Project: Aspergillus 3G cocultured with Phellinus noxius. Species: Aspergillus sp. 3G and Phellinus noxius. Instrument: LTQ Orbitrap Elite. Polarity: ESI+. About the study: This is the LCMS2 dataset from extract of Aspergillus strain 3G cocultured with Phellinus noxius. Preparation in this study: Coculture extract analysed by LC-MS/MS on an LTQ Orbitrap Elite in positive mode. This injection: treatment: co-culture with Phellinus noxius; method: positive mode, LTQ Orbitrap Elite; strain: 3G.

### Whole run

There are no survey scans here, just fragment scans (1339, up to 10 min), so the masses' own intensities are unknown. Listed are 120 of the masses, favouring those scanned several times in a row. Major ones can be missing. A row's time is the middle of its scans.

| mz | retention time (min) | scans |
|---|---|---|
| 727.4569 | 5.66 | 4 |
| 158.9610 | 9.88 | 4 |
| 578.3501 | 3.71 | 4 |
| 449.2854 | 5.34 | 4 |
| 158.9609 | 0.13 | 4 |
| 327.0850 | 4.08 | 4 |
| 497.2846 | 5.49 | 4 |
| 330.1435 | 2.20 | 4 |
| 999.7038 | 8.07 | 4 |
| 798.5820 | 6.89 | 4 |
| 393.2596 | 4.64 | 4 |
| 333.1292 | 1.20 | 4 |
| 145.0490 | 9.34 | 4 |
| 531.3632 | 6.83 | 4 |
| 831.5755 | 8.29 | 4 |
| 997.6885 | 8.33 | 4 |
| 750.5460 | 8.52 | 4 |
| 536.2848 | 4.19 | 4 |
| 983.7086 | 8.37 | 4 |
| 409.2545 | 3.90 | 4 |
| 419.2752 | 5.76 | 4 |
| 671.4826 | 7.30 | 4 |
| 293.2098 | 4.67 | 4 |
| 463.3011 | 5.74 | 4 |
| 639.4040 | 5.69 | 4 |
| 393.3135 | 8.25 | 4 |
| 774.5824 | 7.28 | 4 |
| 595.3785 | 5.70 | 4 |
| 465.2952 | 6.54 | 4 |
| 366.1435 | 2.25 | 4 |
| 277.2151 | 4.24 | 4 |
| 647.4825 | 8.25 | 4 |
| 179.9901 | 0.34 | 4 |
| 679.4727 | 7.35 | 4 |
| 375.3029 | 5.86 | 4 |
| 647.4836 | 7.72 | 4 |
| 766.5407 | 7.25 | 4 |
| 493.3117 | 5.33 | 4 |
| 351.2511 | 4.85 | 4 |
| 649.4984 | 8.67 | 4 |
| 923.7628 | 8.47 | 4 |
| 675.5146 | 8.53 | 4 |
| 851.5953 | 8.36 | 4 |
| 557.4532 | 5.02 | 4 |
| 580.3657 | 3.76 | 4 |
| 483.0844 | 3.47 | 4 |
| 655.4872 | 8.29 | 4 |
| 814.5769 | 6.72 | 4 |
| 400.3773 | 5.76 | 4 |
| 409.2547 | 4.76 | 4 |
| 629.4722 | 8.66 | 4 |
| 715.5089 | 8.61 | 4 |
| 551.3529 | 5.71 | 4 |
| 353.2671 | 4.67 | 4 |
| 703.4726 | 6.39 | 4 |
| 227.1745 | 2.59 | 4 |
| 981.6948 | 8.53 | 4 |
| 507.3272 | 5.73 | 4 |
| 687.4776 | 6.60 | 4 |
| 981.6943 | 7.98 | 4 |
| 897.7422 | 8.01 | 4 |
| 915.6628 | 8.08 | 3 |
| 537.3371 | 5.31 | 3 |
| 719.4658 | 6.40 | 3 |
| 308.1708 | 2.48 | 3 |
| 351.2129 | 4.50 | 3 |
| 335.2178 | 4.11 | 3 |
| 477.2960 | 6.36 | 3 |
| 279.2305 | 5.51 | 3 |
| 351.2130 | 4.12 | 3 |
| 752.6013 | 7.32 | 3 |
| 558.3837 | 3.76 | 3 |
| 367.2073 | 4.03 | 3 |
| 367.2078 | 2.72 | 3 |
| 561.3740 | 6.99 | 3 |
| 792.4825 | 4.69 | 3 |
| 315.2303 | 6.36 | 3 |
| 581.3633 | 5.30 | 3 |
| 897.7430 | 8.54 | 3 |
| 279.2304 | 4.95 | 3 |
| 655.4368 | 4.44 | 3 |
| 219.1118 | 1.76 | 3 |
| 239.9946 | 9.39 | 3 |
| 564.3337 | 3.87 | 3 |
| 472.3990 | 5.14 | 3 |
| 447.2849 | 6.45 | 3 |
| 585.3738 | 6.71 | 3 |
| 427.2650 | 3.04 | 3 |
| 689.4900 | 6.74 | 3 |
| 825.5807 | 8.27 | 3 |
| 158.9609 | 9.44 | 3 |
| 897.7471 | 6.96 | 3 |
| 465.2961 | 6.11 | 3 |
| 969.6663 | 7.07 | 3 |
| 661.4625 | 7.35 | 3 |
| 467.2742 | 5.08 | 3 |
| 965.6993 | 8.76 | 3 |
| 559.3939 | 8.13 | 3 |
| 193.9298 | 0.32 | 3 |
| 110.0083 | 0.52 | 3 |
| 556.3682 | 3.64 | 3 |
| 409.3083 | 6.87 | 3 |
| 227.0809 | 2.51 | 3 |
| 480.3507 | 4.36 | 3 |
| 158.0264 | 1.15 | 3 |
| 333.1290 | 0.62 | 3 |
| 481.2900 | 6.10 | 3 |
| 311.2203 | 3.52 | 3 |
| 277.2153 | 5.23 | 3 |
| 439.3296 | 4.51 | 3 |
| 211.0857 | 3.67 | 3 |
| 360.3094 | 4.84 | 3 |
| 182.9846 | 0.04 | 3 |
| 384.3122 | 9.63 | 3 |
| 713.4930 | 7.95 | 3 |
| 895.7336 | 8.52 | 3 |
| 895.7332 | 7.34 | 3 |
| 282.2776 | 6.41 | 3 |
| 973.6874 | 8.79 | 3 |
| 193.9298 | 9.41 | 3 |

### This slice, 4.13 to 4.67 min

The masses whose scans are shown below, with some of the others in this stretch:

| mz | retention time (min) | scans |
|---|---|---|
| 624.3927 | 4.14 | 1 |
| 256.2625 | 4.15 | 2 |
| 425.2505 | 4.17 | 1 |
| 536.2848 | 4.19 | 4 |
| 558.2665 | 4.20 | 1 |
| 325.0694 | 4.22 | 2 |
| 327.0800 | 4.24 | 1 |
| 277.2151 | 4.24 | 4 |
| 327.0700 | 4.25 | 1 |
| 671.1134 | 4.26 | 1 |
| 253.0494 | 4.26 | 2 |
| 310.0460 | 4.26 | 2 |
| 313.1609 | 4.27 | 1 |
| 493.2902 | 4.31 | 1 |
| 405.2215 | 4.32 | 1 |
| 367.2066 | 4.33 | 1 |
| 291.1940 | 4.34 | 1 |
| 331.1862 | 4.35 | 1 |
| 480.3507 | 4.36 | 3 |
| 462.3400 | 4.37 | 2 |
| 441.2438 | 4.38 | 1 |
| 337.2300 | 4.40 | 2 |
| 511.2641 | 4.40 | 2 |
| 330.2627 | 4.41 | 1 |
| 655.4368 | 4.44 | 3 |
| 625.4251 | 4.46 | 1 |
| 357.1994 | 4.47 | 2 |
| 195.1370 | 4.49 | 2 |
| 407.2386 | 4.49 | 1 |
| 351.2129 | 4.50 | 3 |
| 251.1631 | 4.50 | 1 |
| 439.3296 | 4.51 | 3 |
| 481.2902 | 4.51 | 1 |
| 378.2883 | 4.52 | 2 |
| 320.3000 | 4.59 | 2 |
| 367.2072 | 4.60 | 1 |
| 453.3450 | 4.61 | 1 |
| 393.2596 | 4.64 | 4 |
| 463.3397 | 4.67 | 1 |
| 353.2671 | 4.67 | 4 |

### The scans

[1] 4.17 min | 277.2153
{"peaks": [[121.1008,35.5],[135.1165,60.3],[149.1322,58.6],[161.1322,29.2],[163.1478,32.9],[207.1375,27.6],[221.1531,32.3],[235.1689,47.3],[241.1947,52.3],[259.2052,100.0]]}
The ion is C18H29O2+. (p = 1.00). Class: Fatty Acyls.
Assigned peaks: 121.1008 = C9H13+ (C9H16O2 lost); 135.1165 = C10H15+ (C8H14O2 lost); 149.1322 = C11H17+ (C7H12O2 lost); 161.1322 = C12H17+ (C6H12O2 lost); 163.1478 = C12H19+ (C6H10O2 lost); 207.1375 = C13H19O2+ (C5H10 lost); 221.1531 = C14H21O2+ (C4H8 lost); 235.1689 = C15H23O2+ (C3H6 lost); 241.1947 = C18H25+ (2 H2O lost); 259.2052 = C18H27O+ (H2O lost)

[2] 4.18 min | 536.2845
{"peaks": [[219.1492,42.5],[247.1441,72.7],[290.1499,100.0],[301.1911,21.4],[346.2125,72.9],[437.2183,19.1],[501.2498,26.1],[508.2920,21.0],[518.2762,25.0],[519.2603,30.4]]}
C29H38N5O5+; most likely C29H37N5O5 as [M+H]+. No structure assigned. (p = 0.99). Class: Peptidomimetics.
Assigned peaks: 219.1492 = C13H19N2O+; 247.1441 = C14H19N2O2+; 290.1499 = C15H20N3O3+; 301.1911 = C18H25N2O2+; 346.2125 = C19H28N3O3+ (C10H10N2O2 lost); 437.2183 = C24H29N4O4+ (C5H9NO lost); 501.2498 = C29H33N4O4+ (H2O + NH3 lost); 508.2920 = C28H38N5O4+ (CO lost); 518.2762 = C29H36N5O4+ (H2O lost); 519.2603 = C29H35N4O5+ (NH3 lost)

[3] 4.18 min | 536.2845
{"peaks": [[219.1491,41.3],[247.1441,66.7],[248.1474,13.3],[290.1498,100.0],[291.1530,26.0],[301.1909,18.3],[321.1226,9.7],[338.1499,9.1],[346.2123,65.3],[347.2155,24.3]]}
C29H38N5O5+; most likely C29H37N5O5 as [M+H]+. No structure assigned. (p = 0.99).
Assigned peaks: 219.1491 = C13H19N2O+; 247.1441 = C14H19N2O2+; 290.1498 = C15H20N3O3+; 301.1909 = C18H25N2O2+; 321.1226 = C19H17N2O3+; 338.1499 = C19H20N3O3+ (C10H18N2O2 lost); 346.2123 = C19H28N3O3+ (C10H10N2O2 lost)

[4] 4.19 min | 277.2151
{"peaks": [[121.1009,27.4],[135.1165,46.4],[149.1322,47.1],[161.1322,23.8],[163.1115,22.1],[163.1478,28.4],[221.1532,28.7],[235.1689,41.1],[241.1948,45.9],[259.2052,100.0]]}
The ion is C18H29O2+. (p = 1.00). Class: Fatty Acyls.
Assigned peaks: 121.1009 = C9H13+ (C9H16O2 lost); 135.1165 = C10H15+ (C8H14O2 lost); 149.1322 = C11H17+ (C7H12O2 lost); 161.1322 = C12H17+ (C6H12O2 lost); 163.1115 = C11H15O+ (C7H14O lost); 163.1478 = C12H19+ (C6H10O2 lost); 221.1532 = C14H21O2+ (C4H8 lost); 235.1689 = C15H23O2+ (C3H6 lost); 241.1948 = C18H25+ (2 H2O lost); 259.2052 = C18H27O+ (H2O lost)

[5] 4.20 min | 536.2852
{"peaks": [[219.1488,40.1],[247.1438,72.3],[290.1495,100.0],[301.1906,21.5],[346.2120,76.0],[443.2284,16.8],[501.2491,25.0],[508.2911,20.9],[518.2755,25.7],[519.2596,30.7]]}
C29H38N5O5+; most likely C29H37N5O5 as [M+H]+. No structure assigned. (p = 0.99). Class: Peptidomimetics.
Assigned peaks: 219.1488 = C13H19N2O+; 247.1438 = C14H19N2O2+; 290.1495 = C15H20N3O3+; 301.1906 = C18H25N2O2+; 346.2120 = C19H28N3O3+ (C10H10N2O2 lost); 443.2284 = C23H31N4O5+ (C6H7N lost); 501.2491 = C29H33N4O4+ (H2O + NH3 lost); 508.2911 = C28H38N5O4+ (CO lost); 518.2755 = C29H36N5O4+ (H2O lost); 519.2596 = C29H35N4O5+ (NH3 lost)

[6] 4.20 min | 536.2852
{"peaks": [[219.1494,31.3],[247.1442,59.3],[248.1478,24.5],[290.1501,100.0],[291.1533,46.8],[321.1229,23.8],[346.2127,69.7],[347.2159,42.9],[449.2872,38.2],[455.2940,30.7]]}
C29H38N5O5+; most likely C29H37N5O5 as [M+H]+. No structure assigned. (p = 0.97).
Assigned peaks: 219.1494 = C13H19N2O+; 247.1442 = C14H19N2O2+; 290.1501 = C15H20N3O3+; 321.1229 = C19H17N2O3+; 346.2127 = C19H28N3O3+ (C10H10N2O2 lost)

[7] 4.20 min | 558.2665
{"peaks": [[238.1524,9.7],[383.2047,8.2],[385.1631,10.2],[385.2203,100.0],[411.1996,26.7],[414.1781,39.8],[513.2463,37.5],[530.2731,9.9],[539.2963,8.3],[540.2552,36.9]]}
Elutes with scan 2, and the two masses fit one molecule, C29H37N5O5, as [M+H]+ there and [M+Na]+ here. The ion is then C29H37N5NaO5+.
Assigned peaks: 238.1524 = C10H21N3NaO2+; 383.2047 = C19H28N4NaO3+ (C10H9NO2 lost); 385.1631 = C21H22N4NaO2+ (C8H15NO3 lost); 385.2203 = C19H30N4NaO3+ (C10H7NO2 lost); 411.1996 = C20H28N4NaO4+ (C9H9NO lost); 414.1781 = C23H25N3NaO3+ (C6H12N2O2 lost); 513.2463 = C28H34N4NaO4+ (CH3NO lost); 530.2731 = C28H37N5NaO4+ (CO lost)

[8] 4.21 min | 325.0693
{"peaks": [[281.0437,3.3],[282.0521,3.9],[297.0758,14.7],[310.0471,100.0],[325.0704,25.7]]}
Likely Sterigmatocystin, COc1cc2c(c3oc4cccc(O)c4c(=O)c13)C1C=COC1O2 or a close isomer (C18H12O6, [M+H]+). (p = 0.88). Class: Benzopyrans.
Candidates for C18H12O6 [M+H]+, with the chance of each: 0.40 Sterigmatocystin, COc1cc2c(c3oc4cccc(O)c4c(=O)c13)C1C=COC1O2; 0.60 other
Assigned peaks: 297.0758 = C17H13O5+ (CO lost); 310.0471 = C17H10O6+•; 325.0704 = C18H13O6+ (precursor)

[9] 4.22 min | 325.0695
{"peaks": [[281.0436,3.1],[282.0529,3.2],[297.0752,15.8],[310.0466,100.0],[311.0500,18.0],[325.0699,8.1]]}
Likely Sterigmatocystin, COc1cc2c(c3oc4cccc(O)c4c(=O)c13)C1C=COC1O2 or a close isomer (C18H12O6, [M+H]+). (p = 0.88). Class: Benzopyrans.
Candidates for C18H12O6 [M+H]+, with the chance of each: 0.40 Sterigmatocystin, COc1cc2c(c3oc4cccc(O)c4c(=O)c13)C1C=COC1O2; 0.60 other
Assigned peaks: 297.0752 = C17H13O5+ (CO lost); 310.0466 = C17H10O6+•; 325.0699 = C18H13O6+ (precursor)

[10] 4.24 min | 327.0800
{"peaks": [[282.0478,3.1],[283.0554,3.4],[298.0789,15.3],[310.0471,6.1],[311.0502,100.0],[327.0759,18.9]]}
Tentative formulas, best first: C13H15N2O8+, score 0.24.

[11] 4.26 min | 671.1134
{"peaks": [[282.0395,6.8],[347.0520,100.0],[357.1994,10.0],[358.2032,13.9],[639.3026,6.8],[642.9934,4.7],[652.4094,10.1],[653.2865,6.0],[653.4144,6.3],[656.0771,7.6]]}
Elutes with scan 8, and together they fit one molecule, C18H12O6, as [M+H]+ there and [2M+Na]+ here. [2M+Na]+ of C18H12O6, probably Sterigmatocystin, COc1cc2c(c3oc4cccc(O)c4c(=O)c13)C1C=COC1O2. (p = 0.75). Class: Benzopyrans. Another ion of the same compound would help confirm this.
Assigned peaks: 347.0520 = C18H12NaO6+

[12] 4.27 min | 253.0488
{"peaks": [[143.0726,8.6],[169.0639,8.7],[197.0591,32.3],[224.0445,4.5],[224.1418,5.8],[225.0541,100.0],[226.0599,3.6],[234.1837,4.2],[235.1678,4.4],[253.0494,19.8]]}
Mass differences fit CO to 225.0541. Tentative formulas, best first: C15H9O4+, score 0.88. Top candidate: [M+H]+ of C15H8O4. If C15H9O4+: assigned product ions: 225.0541 C14H9O3+, 197.0591 C13H9O2+, 169.0639 C12H9O+.

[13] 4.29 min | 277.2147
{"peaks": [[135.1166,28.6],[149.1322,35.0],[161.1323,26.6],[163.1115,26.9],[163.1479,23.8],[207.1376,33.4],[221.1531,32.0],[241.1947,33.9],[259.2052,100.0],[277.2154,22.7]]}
C18H29O2+; most likely C18H28O2 as [M+H]+. No structure assigned. (p = 0.86). Class: Fatty Acyls.
Assigned peaks: 135.1166 = C10H15+ (C8H14O2 lost); 149.1322 = C11H17+ (C7H12O2 lost); 161.1323 = C12H17+ (C6H12O2 lost); 163.1115 = C11H15O+ (C7H14O lost); 163.1479 = C12H19+ (C6H10O2 lost); 207.1376 = C13H19O2+ (C5H10 lost); 221.1531 = C14H21O2+ (C4H8 lost); 241.1947 = C18H25+ (2 H2O lost); 259.2052 = C18H27O+ (H2O lost); 277.2154 = C18H29O2+ (precursor)

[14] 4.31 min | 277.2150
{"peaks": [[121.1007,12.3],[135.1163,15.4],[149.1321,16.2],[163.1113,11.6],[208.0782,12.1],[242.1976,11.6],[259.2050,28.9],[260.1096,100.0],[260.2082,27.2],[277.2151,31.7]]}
The ion is C18H29O2+. Much of the strong signal is not assigned to this ion.

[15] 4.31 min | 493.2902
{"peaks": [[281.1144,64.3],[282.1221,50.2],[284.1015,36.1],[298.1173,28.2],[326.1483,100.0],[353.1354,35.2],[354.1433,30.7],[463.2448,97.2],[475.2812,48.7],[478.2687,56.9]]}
Mass differences fit H2O to 475.2812. Tentative formulas, best first: C29H42NaO5+, score 0.23.

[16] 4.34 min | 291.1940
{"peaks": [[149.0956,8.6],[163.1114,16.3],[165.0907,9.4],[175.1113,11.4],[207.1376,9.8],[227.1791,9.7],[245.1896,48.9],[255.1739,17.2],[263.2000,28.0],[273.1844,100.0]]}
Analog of Terrecyclic Acid (C=C1C(=O)CC2C3CCC(C(=O)O)C12CC3(C)C); mass difference +42.0470, +C3H6. (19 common, 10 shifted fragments) Likely C18H26O3, observed as [M+H]+. The scaffold is a hypothesis.
Assigned peaks: 165.0907 = C10H13O2+ (C8H14O lost); 175.1113 = C12H15O+ (C6H12O2 lost); 207.1376 = C13H19O2+ (C5H8O lost); 227.1791 = C17H23+ (CH2O2 + H2O lost); 245.1896 = C17H25O+ (CH2O2 lost); 255.1739 = C18H23O+ (2 H2O lost); 263.2000 = C17H27O2+ (CO lost); 273.1844 = C18H25O2+ (H2O lost)

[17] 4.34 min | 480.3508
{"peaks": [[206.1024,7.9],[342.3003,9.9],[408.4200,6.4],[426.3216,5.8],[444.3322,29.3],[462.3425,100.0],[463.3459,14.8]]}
C24H50NO8+; most likely C24H49NO8 as [M+H]+. No structure assigned. (p = 0.73).
Candidates for C24H49NO8 [M+H]+, with the chance of each: 0.16 CCCCCCCCCCCCCCC(O)C(O)C(N)C(O)C1OC(CO)C(O)C(O)C1O; 0.05 CCCCCCCCCCCCCCCC(O)C(N)C(O)C1(O)OC(CO)C(O)C(O)C1O; 0.05 CCCCCCCCCCCCCCC(O)C(O)C(N)COC(O)C(O)=C(O)C(O)CCO; 0.74 other
Assigned peaks: 206.1024 = C8H16NO5+; 342.3003 = C20H40NO3+ (C4H10O5 lost); 426.3216 = C24H44NO5+ (3 H2O lost); 444.3322 = C24H46NO6+ (2 H2O lost); 462.3425 = C24H48NO7+ (H2O lost)

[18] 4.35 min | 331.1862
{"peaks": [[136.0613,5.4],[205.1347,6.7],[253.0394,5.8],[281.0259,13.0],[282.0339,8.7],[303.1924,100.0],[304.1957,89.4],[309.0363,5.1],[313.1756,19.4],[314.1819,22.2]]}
Mass differences fit H2O to 313.1756, CO to 303.1924. Low-mass fragments fit 136.0613 C5H6N5+.

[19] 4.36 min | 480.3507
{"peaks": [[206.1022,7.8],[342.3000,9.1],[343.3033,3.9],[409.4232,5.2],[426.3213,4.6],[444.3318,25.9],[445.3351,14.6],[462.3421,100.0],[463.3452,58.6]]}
C24H50NO8+; most likely C24H49NO8 as [M+H]+. No structure assigned. (p = 0.73).
Candidates for C24H49NO8 [M+H]+, with the chance of each: 0.16 CCCCCCCCCCCCCCC(O)C(O)C(N)C(O)C1OC(CO)C(O)C(O)C1O; 0.05 CCCCCCCCCCCCCCCC(O)C(N)C(O)C1(O)OC(CO)C(O)C(O)C1O; 0.05 CCCCCCCCCCCCCCC(O)C(O)C(N)COC(O)C(O)=C(O)C(O)CCO; 0.74 other
Assigned peaks: 206.1022 = C8H16NO5+; 342.3000 = C20H40NO3+ (C4H10O5 lost); 426.3213 = C24H44NO5+ (3 H2O lost); 444.3318 = C24H46NO6+ (2 H2O lost); 462.3421 = C24H48NO7+ (H2O lost)

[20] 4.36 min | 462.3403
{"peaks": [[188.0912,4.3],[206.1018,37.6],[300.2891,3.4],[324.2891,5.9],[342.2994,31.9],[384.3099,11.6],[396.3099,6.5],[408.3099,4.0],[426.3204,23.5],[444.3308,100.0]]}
Comes out with scan 17, and the two masses fit one molecule, C24H49NO8, as [M+H]+ there and [M+H-H2O]+ here. The ion is then C24H48NO7+.
Assigned peaks: 188.0912 = C8H14NO4+; 206.1018 = C8H16NO5+; 324.2891 = C20H38NO2+ (C4H10O5 lost); 342.2994 = C20H40NO3+ (C4H8O4 lost); 384.3099 = C22H42NO4+ (C2H6O3 lost); 396.3099 = C23H42NO4+; 426.3204 = C24H44NO5+ (2 H2O lost); 444.3308 = C24H46NO6+ (H2O lost)

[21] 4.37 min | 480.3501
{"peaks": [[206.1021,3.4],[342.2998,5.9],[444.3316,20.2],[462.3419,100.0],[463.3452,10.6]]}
C24H50NO8+; most likely C24H49NO8 as [M+H]+. No structure assigned. (p = 0.73).
Candidates for C24H49NO8 [M+H]+, with the chance of each: 0.16 CCCCCCCCCCCCCCC(O)C(O)C(N)C(O)C1OC(CO)C(O)C(O)C1O; 0.05 CCCCCCCCCCCCCCCC(O)C(N)C(O)C1(O)OC(CO)C(O)C(O)C1O; 0.05 CCCCCCCCCCCCCCC(O)C(O)C(N)COC(O)C(O)=C(O)C(O)CCO; 0.74 other
Assigned peaks: 342.2998 = C20H40NO3+ (C4H10O5 lost); 444.3316 = C24H46NO6+ (2 H2O lost); 462.3419 = C24H48NO7+ (H2O lost)

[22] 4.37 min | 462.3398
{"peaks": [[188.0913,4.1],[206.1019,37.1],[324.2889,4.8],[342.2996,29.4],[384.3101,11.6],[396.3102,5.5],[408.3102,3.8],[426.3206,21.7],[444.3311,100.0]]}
Elutes with scan 17, and together they fit one molecule, C24H49NO8, as [M+H]+ there and [M+H-H2O]+ here. So this ion is probably C24H48NO7+.
Assigned peaks: 188.0913 = C8H14NO4+; 206.1019 = C8H16NO5+; 324.2889 = C20H38NO2+ (C4H10O5 lost); 342.2996 = C20H40NO3+ (C4H8O4 lost); 384.3101 = C22H42NO4+ (C2H6O3 lost); 396.3102 = C23H42NO4+; 426.3206 = C24H44NO5+ (2 H2O lost); 444.3311 = C24H46NO6+ (H2O lost)

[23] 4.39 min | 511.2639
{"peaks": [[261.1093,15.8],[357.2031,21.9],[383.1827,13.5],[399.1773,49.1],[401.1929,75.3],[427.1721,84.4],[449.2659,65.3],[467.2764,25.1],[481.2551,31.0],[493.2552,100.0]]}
Ion formula probably C28H40NaO7+. (p = 0.83).
Assigned peaks: 261.1093 = C13H18NaO4+; 357.2031 = C20H30NaO4+ (C8H10O3 lost); 383.1827 = C21H28NaO5+ (C7H12O2 lost); 399.1773 = C21H28NaO6+ (C7H12O lost); 401.1929 = C21H30NaO6+ (C7H10O lost); 427.1721 = C22H28NaO7+ (C6H12 lost); 449.2659 = C27H38NaO4+ (CH2O3 lost); 467.2764 = C27H40NaO5+ (CO2 lost); 481.2551 = C27H38NaO6+ (CH2O lost); 493.2552 = C28H38NaO6+ (H2O lost)

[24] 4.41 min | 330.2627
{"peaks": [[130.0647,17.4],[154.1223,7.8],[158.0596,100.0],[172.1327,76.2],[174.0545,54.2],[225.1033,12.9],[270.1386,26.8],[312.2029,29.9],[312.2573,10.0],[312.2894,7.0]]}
The ion is C18H36NO4+.

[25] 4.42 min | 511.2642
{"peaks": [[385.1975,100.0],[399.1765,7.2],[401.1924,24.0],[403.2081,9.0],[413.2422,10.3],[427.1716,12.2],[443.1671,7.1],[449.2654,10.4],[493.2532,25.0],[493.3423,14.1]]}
Ion formula probably C28H40NaO7+. (p = 0.65).
Assigned peaks: 385.1975 = C21H30NaO5+ (C7H10O2 lost); 399.1765 = C21H28NaO6+ (C7H12O lost); 401.1924 = C21H30NaO6+ (C7H10O lost); 403.2081 = C21H32NaO6+ (C7H8O lost); 427.1716 = C22H28NaO7+ (C6H12 lost); 449.2654 = C27H38NaO4+ (CH2O3 lost)

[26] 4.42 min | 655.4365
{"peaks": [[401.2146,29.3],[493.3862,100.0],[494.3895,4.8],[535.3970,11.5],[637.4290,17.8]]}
Mass differences fit H2O to 637.4290, C6H10O5 to 493.3862. Tentative formulas, best first: C34H64NaO10+, score 0.69. Top candidate: [M+Na]+ of C34H64O10. If C34H64NaO10+: peaks explained: 637.4290 C34H62NaO9+, 493.3862 C28H54NaO5+, 401.2146 C18H34NaO8+.

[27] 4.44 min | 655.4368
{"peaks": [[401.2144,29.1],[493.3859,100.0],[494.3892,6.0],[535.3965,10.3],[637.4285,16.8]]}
Mass differences fit H2O to 637.4285, C6H10O5 to 493.3859.

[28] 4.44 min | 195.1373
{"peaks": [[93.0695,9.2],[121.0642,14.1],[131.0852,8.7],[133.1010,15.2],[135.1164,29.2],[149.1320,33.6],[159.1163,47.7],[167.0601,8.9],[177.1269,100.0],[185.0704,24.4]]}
The ion is C12H19O2+. (p = 1.00).
Assigned peaks: 93.0695 = C7H9+ (C5H10O2 lost); 121.0642 = C8H9O+ (C4H10O lost); 131.0852 = C10H11+; 133.1010 = C10H13+ (C2H6O2 lost); 135.1164 = C10H15+ (C2H4O2 lost); 149.1320 = C11H17+ (CH2O2 lost); 159.1163 = C12H15+ (2 H2O lost); 177.1269 = C12H17O+ (H2O lost)

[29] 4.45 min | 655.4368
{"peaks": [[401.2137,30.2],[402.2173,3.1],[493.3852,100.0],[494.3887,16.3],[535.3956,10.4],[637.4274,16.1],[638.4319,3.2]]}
Mass differences fit H2O to 637.4274, C6H10O5 to 493.3852.

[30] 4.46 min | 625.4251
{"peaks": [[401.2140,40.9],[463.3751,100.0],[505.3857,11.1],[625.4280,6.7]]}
Mass differences fit C6H10O5 to 463.3751. Tentative formulas, best first: C33H62NaO9+, score 0.55. Top candidate: [M+Na]+ of C33H62O9. If C33H62NaO9+: fragment formulas: 505.3857 C29H54NaO5+, 463.3751 C27H52NaO4+, 401.2140 C18H34NaO8+.

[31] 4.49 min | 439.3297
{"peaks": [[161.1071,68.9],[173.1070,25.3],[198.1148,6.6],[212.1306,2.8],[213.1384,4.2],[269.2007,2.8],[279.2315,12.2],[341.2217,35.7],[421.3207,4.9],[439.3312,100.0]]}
The ion is C28H43N2O2+. (p = 1.00).
Assigned peaks: 161.1071 = C10H13N2+; 173.1070 = C11H13N2+; 213.1384 = C14H17N2+; 269.2007 = C18H25N2+ (C10H18O2 lost); 279.2315 = C18H31O2+ (C10H12N2 lost); 341.2217 = C21H29N2O2+ (C7H14 lost); 421.3207 = C28H41N2O+ (H2O lost); 439.3312 = C28H43N2O2+ (precursor)

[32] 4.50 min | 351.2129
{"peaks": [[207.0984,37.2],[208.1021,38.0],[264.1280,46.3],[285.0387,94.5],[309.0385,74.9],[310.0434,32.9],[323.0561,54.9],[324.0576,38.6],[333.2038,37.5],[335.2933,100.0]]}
Mass differences fit H2O to 333.2038.

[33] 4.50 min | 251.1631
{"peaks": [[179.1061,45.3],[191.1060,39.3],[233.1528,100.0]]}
C15H23O3+; most likely C15H22O3 as [M+H]+. No structure assigned. (p = 0.92).
Assigned peaks: 179.1061 = C11H15O2+ (C4H8O lost); 191.1060 = C12H15O2+ (C3H8O lost); 233.1528 = C15H21O2+ (H2O lost)

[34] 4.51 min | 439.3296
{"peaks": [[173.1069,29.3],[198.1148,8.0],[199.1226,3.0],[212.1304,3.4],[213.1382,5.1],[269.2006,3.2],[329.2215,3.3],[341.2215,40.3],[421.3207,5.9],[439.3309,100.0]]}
The ion is C28H43N2O2+. (p = 1.00).
Assigned peaks: 173.1069 = C11H13N2+; 198.1148 = C13H14N2+•; 199.1226 = C13H15N2+; 213.1382 = C14H17N2+; 269.2006 = C18H25N2+ (C10H18O2 lost); 329.2215 = C20H29N2O2+ (C8H14 lost); 341.2215 = C21H29N2O2+ (C7H14 lost); 421.3207 = C28H41N2O+ (H2O lost); 439.3309 = C28H43N2O2+ (precursor)

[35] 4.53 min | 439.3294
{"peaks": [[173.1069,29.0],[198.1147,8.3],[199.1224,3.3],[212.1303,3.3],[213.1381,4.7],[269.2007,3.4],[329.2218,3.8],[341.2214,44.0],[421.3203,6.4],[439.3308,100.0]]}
The ion is C28H43N2O2+. (p = 1.00).
Assigned peaks: 173.1069 = C11H13N2+; 198.1147 = C13H14N2+•; 199.1224 = C13H15N2+; 213.1381 = C14H17N2+; 269.2007 = C18H25N2+ (C10H18O2 lost); 329.2218 = C20H29N2O2+ (C8H14 lost); 341.2214 = C21H29N2O2+ (C7H14 lost); 421.3203 = C28H41N2O+ (H2O lost); 439.3308 = C28H43N2O2+ (precursor)

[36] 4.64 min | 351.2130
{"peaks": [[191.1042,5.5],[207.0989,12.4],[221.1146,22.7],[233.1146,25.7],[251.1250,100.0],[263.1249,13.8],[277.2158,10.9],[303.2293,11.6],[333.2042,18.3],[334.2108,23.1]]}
Mass differences fit H2O to 333.2042. Tentative formulas, best first: C18H32NaO5+, score 0.29.

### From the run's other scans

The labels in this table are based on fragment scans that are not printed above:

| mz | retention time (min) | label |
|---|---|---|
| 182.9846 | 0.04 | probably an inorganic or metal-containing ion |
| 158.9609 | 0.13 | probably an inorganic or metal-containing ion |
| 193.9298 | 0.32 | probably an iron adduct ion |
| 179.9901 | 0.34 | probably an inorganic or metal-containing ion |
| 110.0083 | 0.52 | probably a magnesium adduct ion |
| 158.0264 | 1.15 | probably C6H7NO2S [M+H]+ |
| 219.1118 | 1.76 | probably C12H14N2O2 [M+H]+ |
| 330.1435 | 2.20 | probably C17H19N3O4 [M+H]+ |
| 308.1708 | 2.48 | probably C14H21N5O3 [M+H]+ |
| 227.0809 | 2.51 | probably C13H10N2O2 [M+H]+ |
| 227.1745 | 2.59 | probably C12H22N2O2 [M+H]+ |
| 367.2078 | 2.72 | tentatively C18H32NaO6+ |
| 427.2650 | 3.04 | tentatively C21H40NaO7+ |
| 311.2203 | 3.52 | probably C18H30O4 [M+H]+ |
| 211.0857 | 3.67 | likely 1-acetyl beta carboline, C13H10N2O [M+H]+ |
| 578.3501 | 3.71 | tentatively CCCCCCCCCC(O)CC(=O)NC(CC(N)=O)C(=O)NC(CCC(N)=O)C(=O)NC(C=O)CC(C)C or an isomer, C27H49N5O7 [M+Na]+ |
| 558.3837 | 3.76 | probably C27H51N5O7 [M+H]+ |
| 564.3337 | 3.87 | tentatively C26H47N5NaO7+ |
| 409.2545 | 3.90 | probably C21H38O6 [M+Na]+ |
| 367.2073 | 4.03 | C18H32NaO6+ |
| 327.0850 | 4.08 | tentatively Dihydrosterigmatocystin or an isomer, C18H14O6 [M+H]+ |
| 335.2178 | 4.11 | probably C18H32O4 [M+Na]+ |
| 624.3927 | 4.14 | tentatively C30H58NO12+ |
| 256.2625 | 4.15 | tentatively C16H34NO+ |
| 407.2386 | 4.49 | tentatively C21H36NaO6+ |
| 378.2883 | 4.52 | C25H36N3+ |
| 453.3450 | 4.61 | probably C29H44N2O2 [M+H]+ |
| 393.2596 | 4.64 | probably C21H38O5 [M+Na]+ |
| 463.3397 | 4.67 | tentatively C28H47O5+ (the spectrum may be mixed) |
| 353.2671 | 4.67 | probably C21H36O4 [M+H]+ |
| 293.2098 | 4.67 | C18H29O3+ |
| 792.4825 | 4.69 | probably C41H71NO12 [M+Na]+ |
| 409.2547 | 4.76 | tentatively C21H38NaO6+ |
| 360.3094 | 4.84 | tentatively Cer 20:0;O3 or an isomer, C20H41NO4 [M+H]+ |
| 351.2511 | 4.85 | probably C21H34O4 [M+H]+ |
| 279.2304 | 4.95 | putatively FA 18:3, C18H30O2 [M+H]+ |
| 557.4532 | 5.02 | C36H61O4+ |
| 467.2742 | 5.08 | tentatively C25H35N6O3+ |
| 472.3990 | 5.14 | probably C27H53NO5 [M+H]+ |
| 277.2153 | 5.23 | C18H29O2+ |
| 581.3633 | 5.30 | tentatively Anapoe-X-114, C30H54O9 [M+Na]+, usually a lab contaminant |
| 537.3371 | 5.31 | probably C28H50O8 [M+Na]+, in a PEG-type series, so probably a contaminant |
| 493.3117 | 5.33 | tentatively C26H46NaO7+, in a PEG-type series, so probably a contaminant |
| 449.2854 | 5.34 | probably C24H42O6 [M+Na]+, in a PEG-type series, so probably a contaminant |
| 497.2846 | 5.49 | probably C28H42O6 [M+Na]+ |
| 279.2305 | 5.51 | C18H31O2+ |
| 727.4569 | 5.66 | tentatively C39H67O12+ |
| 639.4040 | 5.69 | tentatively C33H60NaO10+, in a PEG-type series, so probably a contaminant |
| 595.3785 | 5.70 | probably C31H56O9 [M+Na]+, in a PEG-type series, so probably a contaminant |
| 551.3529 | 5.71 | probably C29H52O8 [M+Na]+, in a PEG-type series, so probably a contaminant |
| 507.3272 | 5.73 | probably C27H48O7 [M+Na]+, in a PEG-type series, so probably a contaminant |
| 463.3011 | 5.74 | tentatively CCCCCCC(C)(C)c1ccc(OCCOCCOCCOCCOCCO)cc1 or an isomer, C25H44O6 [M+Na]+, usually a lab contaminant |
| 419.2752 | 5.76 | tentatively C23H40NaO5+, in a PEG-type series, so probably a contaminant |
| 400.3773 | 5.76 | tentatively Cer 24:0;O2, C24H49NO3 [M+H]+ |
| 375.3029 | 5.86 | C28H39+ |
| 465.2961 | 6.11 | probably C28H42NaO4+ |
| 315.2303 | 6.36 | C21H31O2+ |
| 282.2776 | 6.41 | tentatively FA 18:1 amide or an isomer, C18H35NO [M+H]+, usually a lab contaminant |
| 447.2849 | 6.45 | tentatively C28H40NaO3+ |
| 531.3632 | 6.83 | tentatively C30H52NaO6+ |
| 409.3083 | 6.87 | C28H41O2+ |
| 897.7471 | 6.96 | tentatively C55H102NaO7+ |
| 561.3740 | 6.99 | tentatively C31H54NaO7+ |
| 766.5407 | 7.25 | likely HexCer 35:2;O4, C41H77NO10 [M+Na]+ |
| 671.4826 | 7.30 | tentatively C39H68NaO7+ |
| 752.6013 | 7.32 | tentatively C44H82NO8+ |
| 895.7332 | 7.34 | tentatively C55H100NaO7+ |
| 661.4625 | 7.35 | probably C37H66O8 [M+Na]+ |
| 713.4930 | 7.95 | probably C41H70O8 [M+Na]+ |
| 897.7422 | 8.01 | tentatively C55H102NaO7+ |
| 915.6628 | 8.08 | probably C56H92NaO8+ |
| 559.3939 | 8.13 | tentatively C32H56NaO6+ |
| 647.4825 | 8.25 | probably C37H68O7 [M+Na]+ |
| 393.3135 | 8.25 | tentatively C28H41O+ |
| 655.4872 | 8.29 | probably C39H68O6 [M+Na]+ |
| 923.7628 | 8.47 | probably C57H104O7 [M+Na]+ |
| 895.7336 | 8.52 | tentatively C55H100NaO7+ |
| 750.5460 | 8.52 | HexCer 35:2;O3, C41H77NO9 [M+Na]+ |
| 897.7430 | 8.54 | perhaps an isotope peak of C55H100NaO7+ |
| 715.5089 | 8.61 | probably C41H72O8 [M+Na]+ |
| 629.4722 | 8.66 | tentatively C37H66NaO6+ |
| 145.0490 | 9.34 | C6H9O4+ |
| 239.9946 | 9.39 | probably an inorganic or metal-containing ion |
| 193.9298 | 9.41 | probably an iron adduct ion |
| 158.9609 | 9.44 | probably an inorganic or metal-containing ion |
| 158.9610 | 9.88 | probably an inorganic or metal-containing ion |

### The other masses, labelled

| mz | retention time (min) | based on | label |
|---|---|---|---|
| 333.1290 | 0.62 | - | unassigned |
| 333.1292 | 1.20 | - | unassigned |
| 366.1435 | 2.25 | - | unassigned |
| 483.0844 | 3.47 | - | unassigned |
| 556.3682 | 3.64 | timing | probably [M+H]+ of the molecule that gives 578.3501 (C27H49N5O7) |
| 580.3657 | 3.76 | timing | probably [M+Na]+ of the molecule that gives 558.3837 (C27H51N5O7) |
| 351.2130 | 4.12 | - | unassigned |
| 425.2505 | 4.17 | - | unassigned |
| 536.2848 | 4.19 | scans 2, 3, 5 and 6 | probably C29H37N5O5 [M+H]+ |
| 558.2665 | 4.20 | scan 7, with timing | probably [M+Na]+ of the molecule that gives 536.2848 (C29H37N5O5) |
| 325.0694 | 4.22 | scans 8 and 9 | likely Sterigmatocystin or an isomer, C18H12O6 [M+H]+ |
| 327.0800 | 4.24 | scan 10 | unassigned |
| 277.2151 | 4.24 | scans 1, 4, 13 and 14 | probably C18H28O2 [M+H]+ |
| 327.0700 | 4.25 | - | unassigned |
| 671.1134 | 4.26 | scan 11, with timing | probably [2M+Na]+ of the molecule that gives 325.0694 (likely Sterigmatocystin or an isomer) |
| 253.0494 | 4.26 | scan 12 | unassigned |
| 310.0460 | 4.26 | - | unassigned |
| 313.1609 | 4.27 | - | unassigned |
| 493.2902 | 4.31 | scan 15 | unassigned |
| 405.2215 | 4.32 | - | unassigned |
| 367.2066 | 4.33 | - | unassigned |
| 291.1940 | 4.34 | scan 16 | probably C18H26O3 [M+H]+ |
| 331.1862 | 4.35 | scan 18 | unassigned |
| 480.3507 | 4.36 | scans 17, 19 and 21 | probably C24H49NO8 [M+H]+ |
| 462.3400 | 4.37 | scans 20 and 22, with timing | probably [M+H-H2O]+ of the molecule that gives 480.3507 (C24H49NO8) |
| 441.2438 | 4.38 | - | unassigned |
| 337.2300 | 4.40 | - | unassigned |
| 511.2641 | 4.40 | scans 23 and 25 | tentatively C28H40NaO7+ |
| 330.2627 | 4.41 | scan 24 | probably C18H36NO4+ |
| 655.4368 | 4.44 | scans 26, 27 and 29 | unassigned |
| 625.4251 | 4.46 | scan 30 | unassigned |
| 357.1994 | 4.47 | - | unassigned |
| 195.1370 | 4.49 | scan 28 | C12H19O2+ |
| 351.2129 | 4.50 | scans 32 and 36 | unassigned |
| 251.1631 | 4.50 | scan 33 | probably C15H22O3 [M+H]+ |
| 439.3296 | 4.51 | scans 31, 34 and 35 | C28H43N2O2+ |
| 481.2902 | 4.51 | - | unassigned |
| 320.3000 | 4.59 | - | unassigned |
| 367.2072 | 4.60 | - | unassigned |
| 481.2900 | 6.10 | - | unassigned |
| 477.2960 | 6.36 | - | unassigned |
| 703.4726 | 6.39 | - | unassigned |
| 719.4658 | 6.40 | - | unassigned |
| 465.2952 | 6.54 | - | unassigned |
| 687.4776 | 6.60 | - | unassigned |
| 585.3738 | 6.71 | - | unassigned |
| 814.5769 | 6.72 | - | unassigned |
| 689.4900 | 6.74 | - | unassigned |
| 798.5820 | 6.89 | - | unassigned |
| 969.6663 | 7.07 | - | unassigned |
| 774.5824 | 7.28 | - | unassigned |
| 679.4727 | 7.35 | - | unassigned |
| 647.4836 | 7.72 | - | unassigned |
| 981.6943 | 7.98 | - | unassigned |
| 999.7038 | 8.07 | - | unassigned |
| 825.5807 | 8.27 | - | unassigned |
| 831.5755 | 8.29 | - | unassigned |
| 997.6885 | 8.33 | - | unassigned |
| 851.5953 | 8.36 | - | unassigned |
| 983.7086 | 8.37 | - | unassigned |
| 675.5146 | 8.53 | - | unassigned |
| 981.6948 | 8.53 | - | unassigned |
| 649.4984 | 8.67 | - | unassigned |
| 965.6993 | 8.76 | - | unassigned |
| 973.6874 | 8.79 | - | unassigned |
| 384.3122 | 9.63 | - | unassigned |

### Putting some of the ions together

- At 3.71 min, 2 masses probably come from one molecule, tentatively CCCCCCCCCC(O)CC(=O)NC(CC(N)=O)C(=O)NC(CCC(N)=O)C(=O)NC(C=O)CC(C)C or an isomer (C27H49N5O7): 578.3501 [M+Na]+ and 556.3682 [M+H]+.
- At 3.76 min, 2 masses probably come from one molecule, C27H51N5O7: 558.3837 [M+H]+ and 580.3657 [M+Na]+.
- At 4.19 min, 2 masses probably come from one molecule, C29H37N5O5: 536.2848 [M+H]+ and 558.2665 [M+Na]+.
- At 4.22 min, 2 masses probably come from one molecule, likely Sterigmatocystin or an isomer (C18H12O6): 325.0694 [M+H]+ and 671.1134 [2M+Na]+.
- At 4.36 min, 2 masses probably come from one molecule, C24H49NO8: 480.3507 [M+H]+ and 462.3400 [M+H-H2O]+.